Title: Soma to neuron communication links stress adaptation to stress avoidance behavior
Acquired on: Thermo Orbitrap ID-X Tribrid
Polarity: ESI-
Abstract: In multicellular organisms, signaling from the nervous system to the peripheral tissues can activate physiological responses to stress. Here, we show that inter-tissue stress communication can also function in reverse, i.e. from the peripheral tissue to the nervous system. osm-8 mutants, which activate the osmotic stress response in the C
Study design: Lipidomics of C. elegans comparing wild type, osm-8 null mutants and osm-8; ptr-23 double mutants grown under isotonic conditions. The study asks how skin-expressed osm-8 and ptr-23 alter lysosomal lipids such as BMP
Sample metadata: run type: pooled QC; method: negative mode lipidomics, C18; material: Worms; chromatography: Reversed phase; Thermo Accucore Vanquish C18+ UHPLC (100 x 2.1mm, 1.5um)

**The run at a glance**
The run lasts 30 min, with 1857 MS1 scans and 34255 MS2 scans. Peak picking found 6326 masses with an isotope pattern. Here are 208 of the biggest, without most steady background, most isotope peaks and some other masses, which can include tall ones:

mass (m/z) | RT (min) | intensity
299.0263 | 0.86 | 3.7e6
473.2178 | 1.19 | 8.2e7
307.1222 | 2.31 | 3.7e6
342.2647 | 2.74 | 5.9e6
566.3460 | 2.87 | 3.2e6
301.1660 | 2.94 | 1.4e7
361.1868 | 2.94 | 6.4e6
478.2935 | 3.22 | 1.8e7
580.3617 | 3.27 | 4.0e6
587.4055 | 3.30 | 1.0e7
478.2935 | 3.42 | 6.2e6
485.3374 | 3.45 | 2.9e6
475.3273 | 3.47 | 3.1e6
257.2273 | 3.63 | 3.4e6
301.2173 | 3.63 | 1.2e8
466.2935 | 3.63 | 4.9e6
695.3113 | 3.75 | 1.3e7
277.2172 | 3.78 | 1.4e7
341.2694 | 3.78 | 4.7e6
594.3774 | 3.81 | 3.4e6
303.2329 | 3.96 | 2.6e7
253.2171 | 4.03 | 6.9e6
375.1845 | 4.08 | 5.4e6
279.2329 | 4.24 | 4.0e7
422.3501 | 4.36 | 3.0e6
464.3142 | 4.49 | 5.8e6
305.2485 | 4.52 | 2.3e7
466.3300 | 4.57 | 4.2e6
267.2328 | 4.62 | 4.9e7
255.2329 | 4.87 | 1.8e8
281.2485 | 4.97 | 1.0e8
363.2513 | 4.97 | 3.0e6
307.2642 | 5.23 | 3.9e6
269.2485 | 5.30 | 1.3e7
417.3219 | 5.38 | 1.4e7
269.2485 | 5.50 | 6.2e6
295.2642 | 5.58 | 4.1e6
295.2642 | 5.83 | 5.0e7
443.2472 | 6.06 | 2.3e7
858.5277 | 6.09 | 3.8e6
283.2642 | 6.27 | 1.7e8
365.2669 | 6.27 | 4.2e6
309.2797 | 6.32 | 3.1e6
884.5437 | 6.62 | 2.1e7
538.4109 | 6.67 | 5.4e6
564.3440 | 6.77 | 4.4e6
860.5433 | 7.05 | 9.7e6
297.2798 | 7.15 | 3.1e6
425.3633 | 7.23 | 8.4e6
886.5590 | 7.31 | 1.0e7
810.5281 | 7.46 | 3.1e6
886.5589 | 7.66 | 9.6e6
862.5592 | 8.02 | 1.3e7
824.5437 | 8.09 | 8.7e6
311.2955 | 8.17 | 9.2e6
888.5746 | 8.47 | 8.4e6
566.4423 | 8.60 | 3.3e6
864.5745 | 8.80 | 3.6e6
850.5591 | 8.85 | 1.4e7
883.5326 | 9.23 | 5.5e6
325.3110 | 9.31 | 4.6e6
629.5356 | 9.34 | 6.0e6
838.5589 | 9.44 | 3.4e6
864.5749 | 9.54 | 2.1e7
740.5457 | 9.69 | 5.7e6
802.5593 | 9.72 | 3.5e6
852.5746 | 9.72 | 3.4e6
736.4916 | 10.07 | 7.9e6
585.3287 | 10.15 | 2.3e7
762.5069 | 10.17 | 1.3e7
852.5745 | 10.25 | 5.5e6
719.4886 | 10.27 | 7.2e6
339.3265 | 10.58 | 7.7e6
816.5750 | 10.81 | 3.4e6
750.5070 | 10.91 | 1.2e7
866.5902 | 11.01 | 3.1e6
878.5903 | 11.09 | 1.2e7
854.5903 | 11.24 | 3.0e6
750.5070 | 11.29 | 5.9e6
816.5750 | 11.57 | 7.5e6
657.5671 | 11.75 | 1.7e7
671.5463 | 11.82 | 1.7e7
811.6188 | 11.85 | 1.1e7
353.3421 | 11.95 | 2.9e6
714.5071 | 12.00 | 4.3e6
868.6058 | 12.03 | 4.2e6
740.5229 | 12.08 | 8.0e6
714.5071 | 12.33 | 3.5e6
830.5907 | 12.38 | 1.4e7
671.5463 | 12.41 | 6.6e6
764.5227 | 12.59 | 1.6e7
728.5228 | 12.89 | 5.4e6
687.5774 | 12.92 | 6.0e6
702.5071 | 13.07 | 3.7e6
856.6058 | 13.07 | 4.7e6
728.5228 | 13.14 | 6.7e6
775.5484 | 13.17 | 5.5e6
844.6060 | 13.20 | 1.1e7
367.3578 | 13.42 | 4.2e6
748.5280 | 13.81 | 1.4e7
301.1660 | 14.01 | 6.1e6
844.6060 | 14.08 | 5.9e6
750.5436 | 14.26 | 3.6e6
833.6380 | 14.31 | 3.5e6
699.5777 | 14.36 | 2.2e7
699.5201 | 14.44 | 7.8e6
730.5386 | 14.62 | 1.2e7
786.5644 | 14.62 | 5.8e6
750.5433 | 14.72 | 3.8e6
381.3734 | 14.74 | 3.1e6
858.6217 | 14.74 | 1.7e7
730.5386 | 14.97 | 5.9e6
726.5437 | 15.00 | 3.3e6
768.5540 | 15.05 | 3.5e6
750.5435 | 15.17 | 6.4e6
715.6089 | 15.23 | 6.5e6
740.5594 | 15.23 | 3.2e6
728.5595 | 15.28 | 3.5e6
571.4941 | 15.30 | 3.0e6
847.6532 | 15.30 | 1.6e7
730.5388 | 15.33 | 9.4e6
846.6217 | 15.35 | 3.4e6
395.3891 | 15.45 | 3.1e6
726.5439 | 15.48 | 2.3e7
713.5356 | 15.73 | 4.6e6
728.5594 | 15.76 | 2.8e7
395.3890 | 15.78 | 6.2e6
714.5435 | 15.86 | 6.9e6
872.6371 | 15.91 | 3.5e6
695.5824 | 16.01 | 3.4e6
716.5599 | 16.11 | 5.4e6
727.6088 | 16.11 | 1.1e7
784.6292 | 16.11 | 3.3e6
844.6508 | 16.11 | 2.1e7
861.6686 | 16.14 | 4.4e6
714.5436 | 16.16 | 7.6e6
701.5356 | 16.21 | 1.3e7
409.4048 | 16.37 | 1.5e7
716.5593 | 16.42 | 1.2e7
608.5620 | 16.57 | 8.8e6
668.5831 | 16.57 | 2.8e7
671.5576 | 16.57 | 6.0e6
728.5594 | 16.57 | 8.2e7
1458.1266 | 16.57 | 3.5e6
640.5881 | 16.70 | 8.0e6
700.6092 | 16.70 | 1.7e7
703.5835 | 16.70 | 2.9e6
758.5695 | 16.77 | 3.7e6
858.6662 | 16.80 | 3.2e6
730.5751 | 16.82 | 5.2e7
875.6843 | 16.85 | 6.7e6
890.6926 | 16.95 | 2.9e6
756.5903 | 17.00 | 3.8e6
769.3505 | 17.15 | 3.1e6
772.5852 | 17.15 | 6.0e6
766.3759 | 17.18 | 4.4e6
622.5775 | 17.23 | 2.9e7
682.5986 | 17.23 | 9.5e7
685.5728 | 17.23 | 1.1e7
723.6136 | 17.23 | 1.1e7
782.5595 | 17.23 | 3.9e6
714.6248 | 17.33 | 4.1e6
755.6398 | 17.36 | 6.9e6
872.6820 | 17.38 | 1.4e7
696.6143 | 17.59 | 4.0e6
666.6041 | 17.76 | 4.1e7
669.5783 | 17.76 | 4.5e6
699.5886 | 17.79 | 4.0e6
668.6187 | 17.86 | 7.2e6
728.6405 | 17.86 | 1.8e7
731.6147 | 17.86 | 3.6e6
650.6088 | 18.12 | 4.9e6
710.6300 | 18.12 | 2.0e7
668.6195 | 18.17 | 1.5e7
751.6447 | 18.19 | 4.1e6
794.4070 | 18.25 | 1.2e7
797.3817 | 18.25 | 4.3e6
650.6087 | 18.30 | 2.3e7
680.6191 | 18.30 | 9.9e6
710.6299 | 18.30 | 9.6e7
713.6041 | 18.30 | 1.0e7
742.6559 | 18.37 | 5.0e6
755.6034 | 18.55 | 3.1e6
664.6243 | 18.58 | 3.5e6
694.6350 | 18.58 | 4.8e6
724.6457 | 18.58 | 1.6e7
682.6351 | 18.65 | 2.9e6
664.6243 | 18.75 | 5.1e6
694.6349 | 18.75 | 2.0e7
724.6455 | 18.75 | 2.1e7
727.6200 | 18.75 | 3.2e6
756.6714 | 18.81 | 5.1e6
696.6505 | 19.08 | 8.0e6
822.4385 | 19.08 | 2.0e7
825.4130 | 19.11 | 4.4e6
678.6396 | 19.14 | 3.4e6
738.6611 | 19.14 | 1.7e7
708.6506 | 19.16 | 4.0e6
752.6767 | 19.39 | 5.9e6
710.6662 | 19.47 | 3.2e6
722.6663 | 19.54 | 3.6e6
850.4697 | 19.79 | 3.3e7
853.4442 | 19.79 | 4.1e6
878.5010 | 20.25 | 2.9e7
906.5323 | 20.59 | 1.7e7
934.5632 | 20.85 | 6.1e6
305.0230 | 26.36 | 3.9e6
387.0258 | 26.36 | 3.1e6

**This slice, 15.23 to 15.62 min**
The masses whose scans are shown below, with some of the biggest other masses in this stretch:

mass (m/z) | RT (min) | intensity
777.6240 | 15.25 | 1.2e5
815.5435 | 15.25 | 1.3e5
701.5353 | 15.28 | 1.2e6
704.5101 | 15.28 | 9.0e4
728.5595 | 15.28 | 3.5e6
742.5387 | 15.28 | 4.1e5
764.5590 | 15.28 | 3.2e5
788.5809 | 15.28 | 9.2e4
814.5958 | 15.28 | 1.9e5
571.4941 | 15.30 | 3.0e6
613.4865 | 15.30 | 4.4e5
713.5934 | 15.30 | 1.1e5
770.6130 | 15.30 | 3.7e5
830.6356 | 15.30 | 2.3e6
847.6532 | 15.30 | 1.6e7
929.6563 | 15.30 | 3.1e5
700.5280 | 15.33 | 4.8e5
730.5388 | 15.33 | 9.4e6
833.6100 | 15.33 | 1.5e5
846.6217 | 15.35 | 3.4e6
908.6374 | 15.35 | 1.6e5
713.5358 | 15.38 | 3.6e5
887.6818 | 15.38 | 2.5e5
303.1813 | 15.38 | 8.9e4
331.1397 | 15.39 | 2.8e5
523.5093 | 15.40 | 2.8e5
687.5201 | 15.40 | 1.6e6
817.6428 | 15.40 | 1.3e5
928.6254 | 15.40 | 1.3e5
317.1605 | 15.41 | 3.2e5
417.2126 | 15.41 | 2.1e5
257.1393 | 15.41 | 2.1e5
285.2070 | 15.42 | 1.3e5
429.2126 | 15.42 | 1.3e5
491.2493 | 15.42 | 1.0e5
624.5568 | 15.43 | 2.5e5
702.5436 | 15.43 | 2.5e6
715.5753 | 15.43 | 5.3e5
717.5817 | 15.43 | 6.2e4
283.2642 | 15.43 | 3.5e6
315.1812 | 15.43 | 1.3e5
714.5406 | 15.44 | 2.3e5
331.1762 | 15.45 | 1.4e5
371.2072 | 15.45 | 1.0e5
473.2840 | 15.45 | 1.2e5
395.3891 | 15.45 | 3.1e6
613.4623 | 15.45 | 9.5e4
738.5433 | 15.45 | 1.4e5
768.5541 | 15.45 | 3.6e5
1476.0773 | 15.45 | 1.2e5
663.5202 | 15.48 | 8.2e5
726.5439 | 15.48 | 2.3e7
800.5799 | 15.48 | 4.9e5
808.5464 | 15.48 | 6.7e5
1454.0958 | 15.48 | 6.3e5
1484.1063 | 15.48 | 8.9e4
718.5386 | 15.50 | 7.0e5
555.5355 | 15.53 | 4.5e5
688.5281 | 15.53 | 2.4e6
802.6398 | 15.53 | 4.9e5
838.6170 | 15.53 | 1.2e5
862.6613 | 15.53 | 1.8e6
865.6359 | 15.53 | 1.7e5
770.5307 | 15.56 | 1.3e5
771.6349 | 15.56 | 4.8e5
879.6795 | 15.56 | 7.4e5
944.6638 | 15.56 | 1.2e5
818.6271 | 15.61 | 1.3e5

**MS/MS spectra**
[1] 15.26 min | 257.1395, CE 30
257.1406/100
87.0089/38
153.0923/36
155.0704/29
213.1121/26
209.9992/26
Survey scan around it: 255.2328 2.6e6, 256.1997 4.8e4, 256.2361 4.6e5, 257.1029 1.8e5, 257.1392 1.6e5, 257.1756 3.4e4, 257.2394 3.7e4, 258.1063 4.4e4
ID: The ion is C13H21O5-. A better scan would help confirm this. The spectrum may be mixed.
Assigned peaks:
  257.1406 precursor
  155.0704 C8H11O3-
  153.0923 C9H13O2-
  87.0089 C3H3O3-

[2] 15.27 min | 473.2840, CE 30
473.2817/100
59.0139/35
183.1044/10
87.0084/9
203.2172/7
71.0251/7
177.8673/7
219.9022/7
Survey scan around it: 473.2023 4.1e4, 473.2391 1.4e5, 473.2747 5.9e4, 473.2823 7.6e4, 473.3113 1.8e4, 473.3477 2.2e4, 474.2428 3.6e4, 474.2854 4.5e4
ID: Candidate ion formulas, none certain: C27H41N2O3S-, score 0.09. The spectrum may be mixed.

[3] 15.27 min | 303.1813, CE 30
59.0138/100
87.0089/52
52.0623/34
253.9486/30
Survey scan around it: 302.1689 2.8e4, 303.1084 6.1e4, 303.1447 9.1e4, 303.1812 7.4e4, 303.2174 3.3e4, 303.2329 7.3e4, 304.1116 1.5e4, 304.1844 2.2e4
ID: Ion formula probably C15H27O6-. The spectrum may be mixed.
Assigned peaks:
  87.0089 C3H3O3-
  59.0138 C2H3O2-

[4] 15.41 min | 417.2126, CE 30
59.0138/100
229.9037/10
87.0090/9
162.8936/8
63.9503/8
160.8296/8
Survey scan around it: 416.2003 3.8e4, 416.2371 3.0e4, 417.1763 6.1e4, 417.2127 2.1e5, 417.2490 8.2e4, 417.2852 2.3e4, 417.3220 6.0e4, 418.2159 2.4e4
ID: The ion is C20H33O9-.
Assigned peaks:
  87.0090 C3H3O3-
  59.0138 C2H3O2-

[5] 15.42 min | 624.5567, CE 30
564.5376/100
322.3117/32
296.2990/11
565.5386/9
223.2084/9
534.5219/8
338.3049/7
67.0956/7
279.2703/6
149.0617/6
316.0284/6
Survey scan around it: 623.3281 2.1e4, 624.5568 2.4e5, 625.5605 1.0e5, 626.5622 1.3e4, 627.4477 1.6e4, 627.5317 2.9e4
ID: Likely formula C36H71NO3 ([M+CH3COO]-, ion C38H74NO5-). Class: Sphingolipids.
Assigned peaks:
  564.5376 C36H70NO3-
  322.3117 C21H40NO-
  149.0617 C9H9O2-

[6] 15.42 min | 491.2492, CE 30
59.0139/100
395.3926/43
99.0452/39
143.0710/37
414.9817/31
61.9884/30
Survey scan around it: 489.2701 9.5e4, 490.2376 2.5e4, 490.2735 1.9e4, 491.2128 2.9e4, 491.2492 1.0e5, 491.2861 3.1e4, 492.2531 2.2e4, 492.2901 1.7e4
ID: The ion is C23H39O11-. This ion alone may not settle the call.
Assigned peaks:
  143.0710 C7H11O3-
  99.0452 C5H7O2-
  59.0139 C2H3O2-

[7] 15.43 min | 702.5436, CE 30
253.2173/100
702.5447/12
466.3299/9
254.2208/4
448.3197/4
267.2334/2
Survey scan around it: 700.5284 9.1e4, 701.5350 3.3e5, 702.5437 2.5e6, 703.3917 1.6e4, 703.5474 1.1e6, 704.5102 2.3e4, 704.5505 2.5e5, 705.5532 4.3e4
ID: The ion is C39H77NO7P-. Class: Glycerophospholipids.
Assigned peaks:
  702.5447 precursor
  466.3299 C23H49NO6P-
  253.2173 C16H29O2-

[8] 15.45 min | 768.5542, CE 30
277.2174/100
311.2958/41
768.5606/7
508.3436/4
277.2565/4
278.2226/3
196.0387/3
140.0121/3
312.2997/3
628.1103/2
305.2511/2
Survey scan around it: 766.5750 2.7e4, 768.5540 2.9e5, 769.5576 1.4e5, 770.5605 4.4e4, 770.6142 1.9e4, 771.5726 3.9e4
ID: Level 3: PE 18:3_20:0 | C43H80NO8P | [M-H]-.
Assigned peaks:
  768.5606 precursor
  311.2958 C20H39O2-
  277.2174 C18H29O2-

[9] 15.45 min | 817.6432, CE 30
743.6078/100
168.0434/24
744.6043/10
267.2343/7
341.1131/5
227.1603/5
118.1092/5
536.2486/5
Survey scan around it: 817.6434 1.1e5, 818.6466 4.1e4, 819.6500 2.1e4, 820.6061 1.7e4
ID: Lipid SM 38:1;O2 (C43H87N2O6P, [M+CH3COO]-); chains and positions are not fixed.
Assigned peaks:
  743.6078 C42H84N2O6P-
  168.0434 C4H11NO4P-

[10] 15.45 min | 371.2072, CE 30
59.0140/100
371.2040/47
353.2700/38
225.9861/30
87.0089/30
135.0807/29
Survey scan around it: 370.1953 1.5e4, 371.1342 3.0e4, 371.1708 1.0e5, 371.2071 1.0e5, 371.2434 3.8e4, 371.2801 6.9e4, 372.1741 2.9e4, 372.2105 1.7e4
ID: The ion is C19H31O7-.
Assigned peaks:
  371.2040 precursor
  135.0807 C9H11O-
  87.0089 C3H3O3-
  59.0140 C2H3O2-

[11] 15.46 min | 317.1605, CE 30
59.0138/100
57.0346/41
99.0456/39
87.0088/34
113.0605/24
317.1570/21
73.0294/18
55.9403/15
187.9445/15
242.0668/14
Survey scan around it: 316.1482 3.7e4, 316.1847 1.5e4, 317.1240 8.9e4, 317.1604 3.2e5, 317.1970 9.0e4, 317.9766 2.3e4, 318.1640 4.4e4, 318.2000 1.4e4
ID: The ion is C15H25O7-.
Assigned peaks:
  317.1570 precursor
  113.0605 C6H9O2-
  99.0456 C5H7O2-
  87.0088 C3H3O3-
  73.0294 C3H5O2-
  59.0138 C2H3O2-
  57.0346 C3H5O-

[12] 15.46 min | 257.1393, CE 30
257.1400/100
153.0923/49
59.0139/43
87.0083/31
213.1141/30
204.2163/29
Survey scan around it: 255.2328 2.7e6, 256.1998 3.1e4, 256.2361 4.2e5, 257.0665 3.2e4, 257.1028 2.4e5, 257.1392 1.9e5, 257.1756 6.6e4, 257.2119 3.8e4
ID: The ion is C13H21O5-.
Assigned peaks:
  257.1400 precursor
  213.1141 C11H17O4-
  153.0923 C9H13O2-
  87.0083 C3H3O3-
  59.0139 C2H3O2-

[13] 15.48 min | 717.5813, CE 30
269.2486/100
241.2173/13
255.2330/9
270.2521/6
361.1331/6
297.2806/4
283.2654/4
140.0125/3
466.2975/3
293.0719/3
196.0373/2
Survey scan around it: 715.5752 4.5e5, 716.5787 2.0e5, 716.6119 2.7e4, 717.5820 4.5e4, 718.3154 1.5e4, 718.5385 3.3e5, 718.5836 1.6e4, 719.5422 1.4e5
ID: Tentatively the lipid PE-Cer 38:1;O2 (C40H81N2O6P, [M-H]-). The selected precursor is its M+2 isotope peak.

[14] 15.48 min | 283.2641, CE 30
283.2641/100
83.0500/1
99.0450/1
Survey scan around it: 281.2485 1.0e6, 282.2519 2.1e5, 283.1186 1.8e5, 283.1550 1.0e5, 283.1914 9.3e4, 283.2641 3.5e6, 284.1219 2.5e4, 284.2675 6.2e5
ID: The ion is C18H35O2-. Class: Fatty Acyls. May be an in-source fragment.
Assigned peaks:
  283.2641 precursor
  99.0450 C5H7O2-
  83.0500 C5H7O-

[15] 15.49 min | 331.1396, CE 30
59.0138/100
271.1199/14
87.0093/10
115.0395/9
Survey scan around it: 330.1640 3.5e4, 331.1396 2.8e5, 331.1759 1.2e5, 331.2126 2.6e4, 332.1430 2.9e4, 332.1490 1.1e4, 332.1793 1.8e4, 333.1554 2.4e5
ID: The ion is C15H23O8-.
Assigned peaks:
  115.0395 C5H7O3-
  87.0093 C3H3O3-
  59.0138 C2H3O2-

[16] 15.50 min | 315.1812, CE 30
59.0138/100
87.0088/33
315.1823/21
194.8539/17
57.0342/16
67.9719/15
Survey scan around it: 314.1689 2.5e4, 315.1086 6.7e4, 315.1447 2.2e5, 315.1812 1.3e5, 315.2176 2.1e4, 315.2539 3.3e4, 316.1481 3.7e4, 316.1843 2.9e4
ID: The ion is C16H27O6-.
Assigned peaks:
  315.1823 precursor
  87.0088 C3H3O3-
  59.0138 C2H3O2-
  57.0342 C3H5O-

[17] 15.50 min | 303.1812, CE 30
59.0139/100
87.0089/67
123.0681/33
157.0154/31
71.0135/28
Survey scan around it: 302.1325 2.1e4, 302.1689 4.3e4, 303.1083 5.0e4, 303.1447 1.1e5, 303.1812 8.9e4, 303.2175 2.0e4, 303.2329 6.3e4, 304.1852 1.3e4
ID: The ion is C15H27O6-.
Assigned peaks:
  87.0089 C3H3O3-
  71.0135 C3H3O2-
  59.0139 C2H3O2-

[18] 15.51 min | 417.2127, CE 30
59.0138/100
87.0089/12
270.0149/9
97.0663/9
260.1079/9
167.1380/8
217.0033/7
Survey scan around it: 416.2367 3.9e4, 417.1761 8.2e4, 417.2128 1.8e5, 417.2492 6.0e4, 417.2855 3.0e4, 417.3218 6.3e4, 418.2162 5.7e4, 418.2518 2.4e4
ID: The ion is C20H33O9-.
Assigned peaks:
  97.0663 C6H9O-
  87.0089 C3H3O3-
  59.0138 C2H3O2-

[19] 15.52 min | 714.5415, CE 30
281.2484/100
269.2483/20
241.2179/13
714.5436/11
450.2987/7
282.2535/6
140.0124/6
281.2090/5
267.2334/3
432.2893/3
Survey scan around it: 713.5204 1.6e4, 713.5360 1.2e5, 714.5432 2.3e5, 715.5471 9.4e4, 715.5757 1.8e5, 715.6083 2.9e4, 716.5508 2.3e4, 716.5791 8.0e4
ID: Likely formula C40H78NO7P ([M-H]-, ion C40H77NO7P-).
Assigned peaks:
  714.5436 precursor
  450.2987 C22H45NO6P-
  281.2484 C18H33O2-
  269.2483 C17H33O2-
  241.2179 C15H29O2-
  140.0124 C2H7NO4P-

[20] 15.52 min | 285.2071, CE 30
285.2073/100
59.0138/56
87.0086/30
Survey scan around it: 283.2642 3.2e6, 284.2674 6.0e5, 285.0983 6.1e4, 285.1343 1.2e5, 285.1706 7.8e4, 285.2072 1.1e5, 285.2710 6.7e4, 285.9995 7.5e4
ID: The ion is C16H29O4-.
Assigned peaks:
  285.2073 precursor
  87.0086 C3H3O3-
  59.0138 C2H3O2-

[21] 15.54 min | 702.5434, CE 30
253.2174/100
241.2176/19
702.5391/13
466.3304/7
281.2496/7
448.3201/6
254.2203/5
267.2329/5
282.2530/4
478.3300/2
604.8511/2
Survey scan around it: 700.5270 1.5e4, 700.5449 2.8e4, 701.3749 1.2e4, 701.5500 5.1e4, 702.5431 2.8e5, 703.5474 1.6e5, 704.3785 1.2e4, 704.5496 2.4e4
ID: Lipid PC O-31:1 (C39H78NO7P, [M-H]-); chains and positions are not fixed.
Assigned peaks:
  702.5391 precursor
  466.3304 C23H49NO6P-
  448.3201 C23H47NO5P-
  267.2329 C17H31O2-
  253.2174 C16H29O2-
  241.2176 C15H29O2-

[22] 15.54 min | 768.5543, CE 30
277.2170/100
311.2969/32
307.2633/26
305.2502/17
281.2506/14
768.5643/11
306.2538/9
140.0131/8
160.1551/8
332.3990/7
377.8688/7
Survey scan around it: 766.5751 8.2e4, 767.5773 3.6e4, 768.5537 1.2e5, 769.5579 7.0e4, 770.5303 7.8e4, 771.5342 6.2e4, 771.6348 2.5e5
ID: Level 3: PE 18:3_20:0 | C43H80NO8P | [M-H]-.
Assigned peaks:
  307.2633 C20H35O2-
  277.2170 C18H29O2-

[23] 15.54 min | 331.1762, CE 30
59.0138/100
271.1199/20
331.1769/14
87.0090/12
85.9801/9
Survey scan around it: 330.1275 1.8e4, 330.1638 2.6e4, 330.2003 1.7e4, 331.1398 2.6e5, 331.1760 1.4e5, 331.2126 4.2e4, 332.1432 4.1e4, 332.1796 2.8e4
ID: The ion is C16H27O7-.
Assigned peaks:
  331.1769 precursor
  87.0090 C3H3O3-
  59.0138 C2H3O2-

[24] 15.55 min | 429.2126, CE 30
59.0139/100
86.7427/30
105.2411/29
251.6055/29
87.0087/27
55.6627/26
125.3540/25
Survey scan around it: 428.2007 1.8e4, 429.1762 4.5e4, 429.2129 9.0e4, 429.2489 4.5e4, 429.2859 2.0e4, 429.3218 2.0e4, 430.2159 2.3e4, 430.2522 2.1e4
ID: Ion formula probably C21H33O9-. Some main peaks are unassigned, so the spectrum may be mixed. The spectrum may be mixed.

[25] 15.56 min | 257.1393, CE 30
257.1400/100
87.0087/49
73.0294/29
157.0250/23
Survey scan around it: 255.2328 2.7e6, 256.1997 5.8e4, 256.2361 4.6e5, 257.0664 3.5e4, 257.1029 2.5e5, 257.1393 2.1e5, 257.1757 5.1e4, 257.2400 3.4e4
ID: The ion is C13H21O5-.
Assigned peaks:
  257.1400 precursor
  87.0087 C3H3O3-
  73.0294 C3H5O2-

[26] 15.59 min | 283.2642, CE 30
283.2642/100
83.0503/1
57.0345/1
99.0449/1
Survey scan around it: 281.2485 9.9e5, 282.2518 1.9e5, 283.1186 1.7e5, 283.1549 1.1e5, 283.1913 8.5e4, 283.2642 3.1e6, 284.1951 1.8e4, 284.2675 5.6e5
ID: The ion is C18H35O2-. May be an in-source fragment.
Assigned peaks:
  283.2642 precursor
  99.0449 C5H7O2-
  83.0503 C5H7O-
  57.0345 C3H5O-

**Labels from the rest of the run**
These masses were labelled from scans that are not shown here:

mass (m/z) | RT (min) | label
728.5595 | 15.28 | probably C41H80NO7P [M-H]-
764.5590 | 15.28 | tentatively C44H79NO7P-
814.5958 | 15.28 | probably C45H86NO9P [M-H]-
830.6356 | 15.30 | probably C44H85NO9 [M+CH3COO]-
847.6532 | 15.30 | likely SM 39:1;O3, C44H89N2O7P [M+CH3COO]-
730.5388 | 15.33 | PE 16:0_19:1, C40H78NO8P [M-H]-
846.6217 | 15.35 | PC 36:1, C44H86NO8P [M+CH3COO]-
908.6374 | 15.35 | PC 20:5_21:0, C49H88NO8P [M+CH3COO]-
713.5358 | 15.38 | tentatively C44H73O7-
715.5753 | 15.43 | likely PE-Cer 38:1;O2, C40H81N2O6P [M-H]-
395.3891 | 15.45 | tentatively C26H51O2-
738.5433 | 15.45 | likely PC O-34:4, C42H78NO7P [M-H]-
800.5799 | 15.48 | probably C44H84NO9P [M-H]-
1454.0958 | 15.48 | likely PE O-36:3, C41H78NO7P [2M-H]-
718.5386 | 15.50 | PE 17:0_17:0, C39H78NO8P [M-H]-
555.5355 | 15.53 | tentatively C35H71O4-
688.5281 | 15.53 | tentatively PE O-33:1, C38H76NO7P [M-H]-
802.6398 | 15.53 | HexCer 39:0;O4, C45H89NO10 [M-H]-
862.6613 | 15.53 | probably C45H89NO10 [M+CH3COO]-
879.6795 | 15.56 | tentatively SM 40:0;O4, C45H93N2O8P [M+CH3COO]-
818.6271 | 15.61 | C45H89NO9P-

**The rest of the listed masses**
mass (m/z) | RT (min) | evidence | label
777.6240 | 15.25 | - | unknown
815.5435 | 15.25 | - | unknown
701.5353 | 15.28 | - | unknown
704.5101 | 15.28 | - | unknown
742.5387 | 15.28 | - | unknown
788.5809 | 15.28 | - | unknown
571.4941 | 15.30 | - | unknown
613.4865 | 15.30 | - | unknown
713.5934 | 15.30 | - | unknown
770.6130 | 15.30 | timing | probably [M-H]- of the molecule that gives 830.6356 (C44H85NO9)
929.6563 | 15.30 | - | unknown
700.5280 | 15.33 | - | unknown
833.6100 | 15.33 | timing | probably [M+NO3]- of the molecule that gives 830.6356 (C44H85NO9)
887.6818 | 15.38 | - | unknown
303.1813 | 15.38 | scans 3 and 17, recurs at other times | tentatively C15H27O6- (the spectrum may be mixed) (perhaps background, or a peak's tail)
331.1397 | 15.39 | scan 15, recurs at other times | C15H23O8- (perhaps background, or a peak's tail)
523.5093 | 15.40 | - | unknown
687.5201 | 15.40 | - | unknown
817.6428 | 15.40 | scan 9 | SM 38:1;O2, C43H87N2O6P [M+CH3COO]-
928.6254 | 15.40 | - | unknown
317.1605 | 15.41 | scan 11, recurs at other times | C15H25O7- (perhaps background, or a peak's tail)
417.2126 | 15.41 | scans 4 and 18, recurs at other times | C20H33O9- (perhaps background, or a peak's tail)
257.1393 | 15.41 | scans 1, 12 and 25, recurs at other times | probably C13H21O5- (the spectrum may be mixed) (perhaps background, or a peak's tail)
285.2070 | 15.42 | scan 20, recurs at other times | C16H29O4- (perhaps background, or a peak's tail)
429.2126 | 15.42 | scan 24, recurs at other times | tentatively C21H33O9- (the spectrum may be mixed) (perhaps background, or a peak's tail)
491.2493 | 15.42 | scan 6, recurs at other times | probably C23H39O11- (perhaps background, or a peak's tail)
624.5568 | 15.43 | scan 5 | probably C36H71NO3 [M+CH3COO]-
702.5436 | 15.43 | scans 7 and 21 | PC O-31:1, C39H78NO7P [M-H]-
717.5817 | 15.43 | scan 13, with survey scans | probably an isotope peak of 715.5753
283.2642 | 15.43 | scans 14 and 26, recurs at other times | C18H35O2- (perhaps background, or a peak's tail)
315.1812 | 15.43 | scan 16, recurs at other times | C16H27O6- (perhaps background, or a peak's tail)
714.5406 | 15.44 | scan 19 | probably C40H78NO7P [M-H]-
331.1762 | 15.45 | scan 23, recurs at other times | C16H27O7- (perhaps background, or a peak's tail)
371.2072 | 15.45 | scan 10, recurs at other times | C19H31O7- (perhaps background, or a peak's tail)
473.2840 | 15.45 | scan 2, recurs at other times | unknown (perhaps background, or a peak's tail)
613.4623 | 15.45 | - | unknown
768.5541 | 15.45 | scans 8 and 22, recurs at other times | PE 18:3_20:0, C43H80NO8P [M-H]- (perhaps background, or a peak's tail)
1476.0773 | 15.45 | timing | probably [2M+Na-2H]- of the molecule that gives 1454.0958 (likely PE O-36:3)
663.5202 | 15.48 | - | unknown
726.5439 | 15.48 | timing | probably [M-H]- of the molecule that gives 1454.0958 (likely PE O-36:3)
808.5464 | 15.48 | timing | probably [M-H+CH3COONa]- of the molecule that gives 1454.0958 (likely PE O-36:3)
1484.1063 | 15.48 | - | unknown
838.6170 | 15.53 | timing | probably [M+Cl]- of the molecule that gives 802.6398 (HexCer 39:0;O4)
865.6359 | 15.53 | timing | probably [M+NO3]- of the molecule that gives 802.6398 (HexCer 39:0;O4)
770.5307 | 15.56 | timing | probably [M-H+CH3COONa]- of the molecule that gives 688.5281 (tentatively PE O-33:1)
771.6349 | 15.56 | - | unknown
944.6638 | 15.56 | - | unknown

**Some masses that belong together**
- At 15.30 min, 3 masses probably come from one molecule, C44H85NO9: 830.6356 [M+CH3COO]-, 770.6130 [M-H]- and 833.6100 [M+NO3]-.
- At 15.48 min, 4 masses probably come from one molecule, likely PE O-36:3 (C41H78NO7P): 1454.0958 [2M-H]-, 726.5439 [M-H]-, 808.5464 [M-H+CH3COONa]- and 1476.0773 [2M+Na-2H]-.
- At 15.53 min, 3 masses probably come from one molecule, HexCer 39:0;O4 (C45H89NO10): 802.6398 [M-H]-, 838.6170 [M+Cl]- and 865.6359 [M+NO3]-.
- At 15.53 min, 2 masses probably come from one molecule, tentatively PE O-33:1 (C38H76NO7P): 688.5281 [M-H]- and 770.5307 [M-H+CH3COONa]-.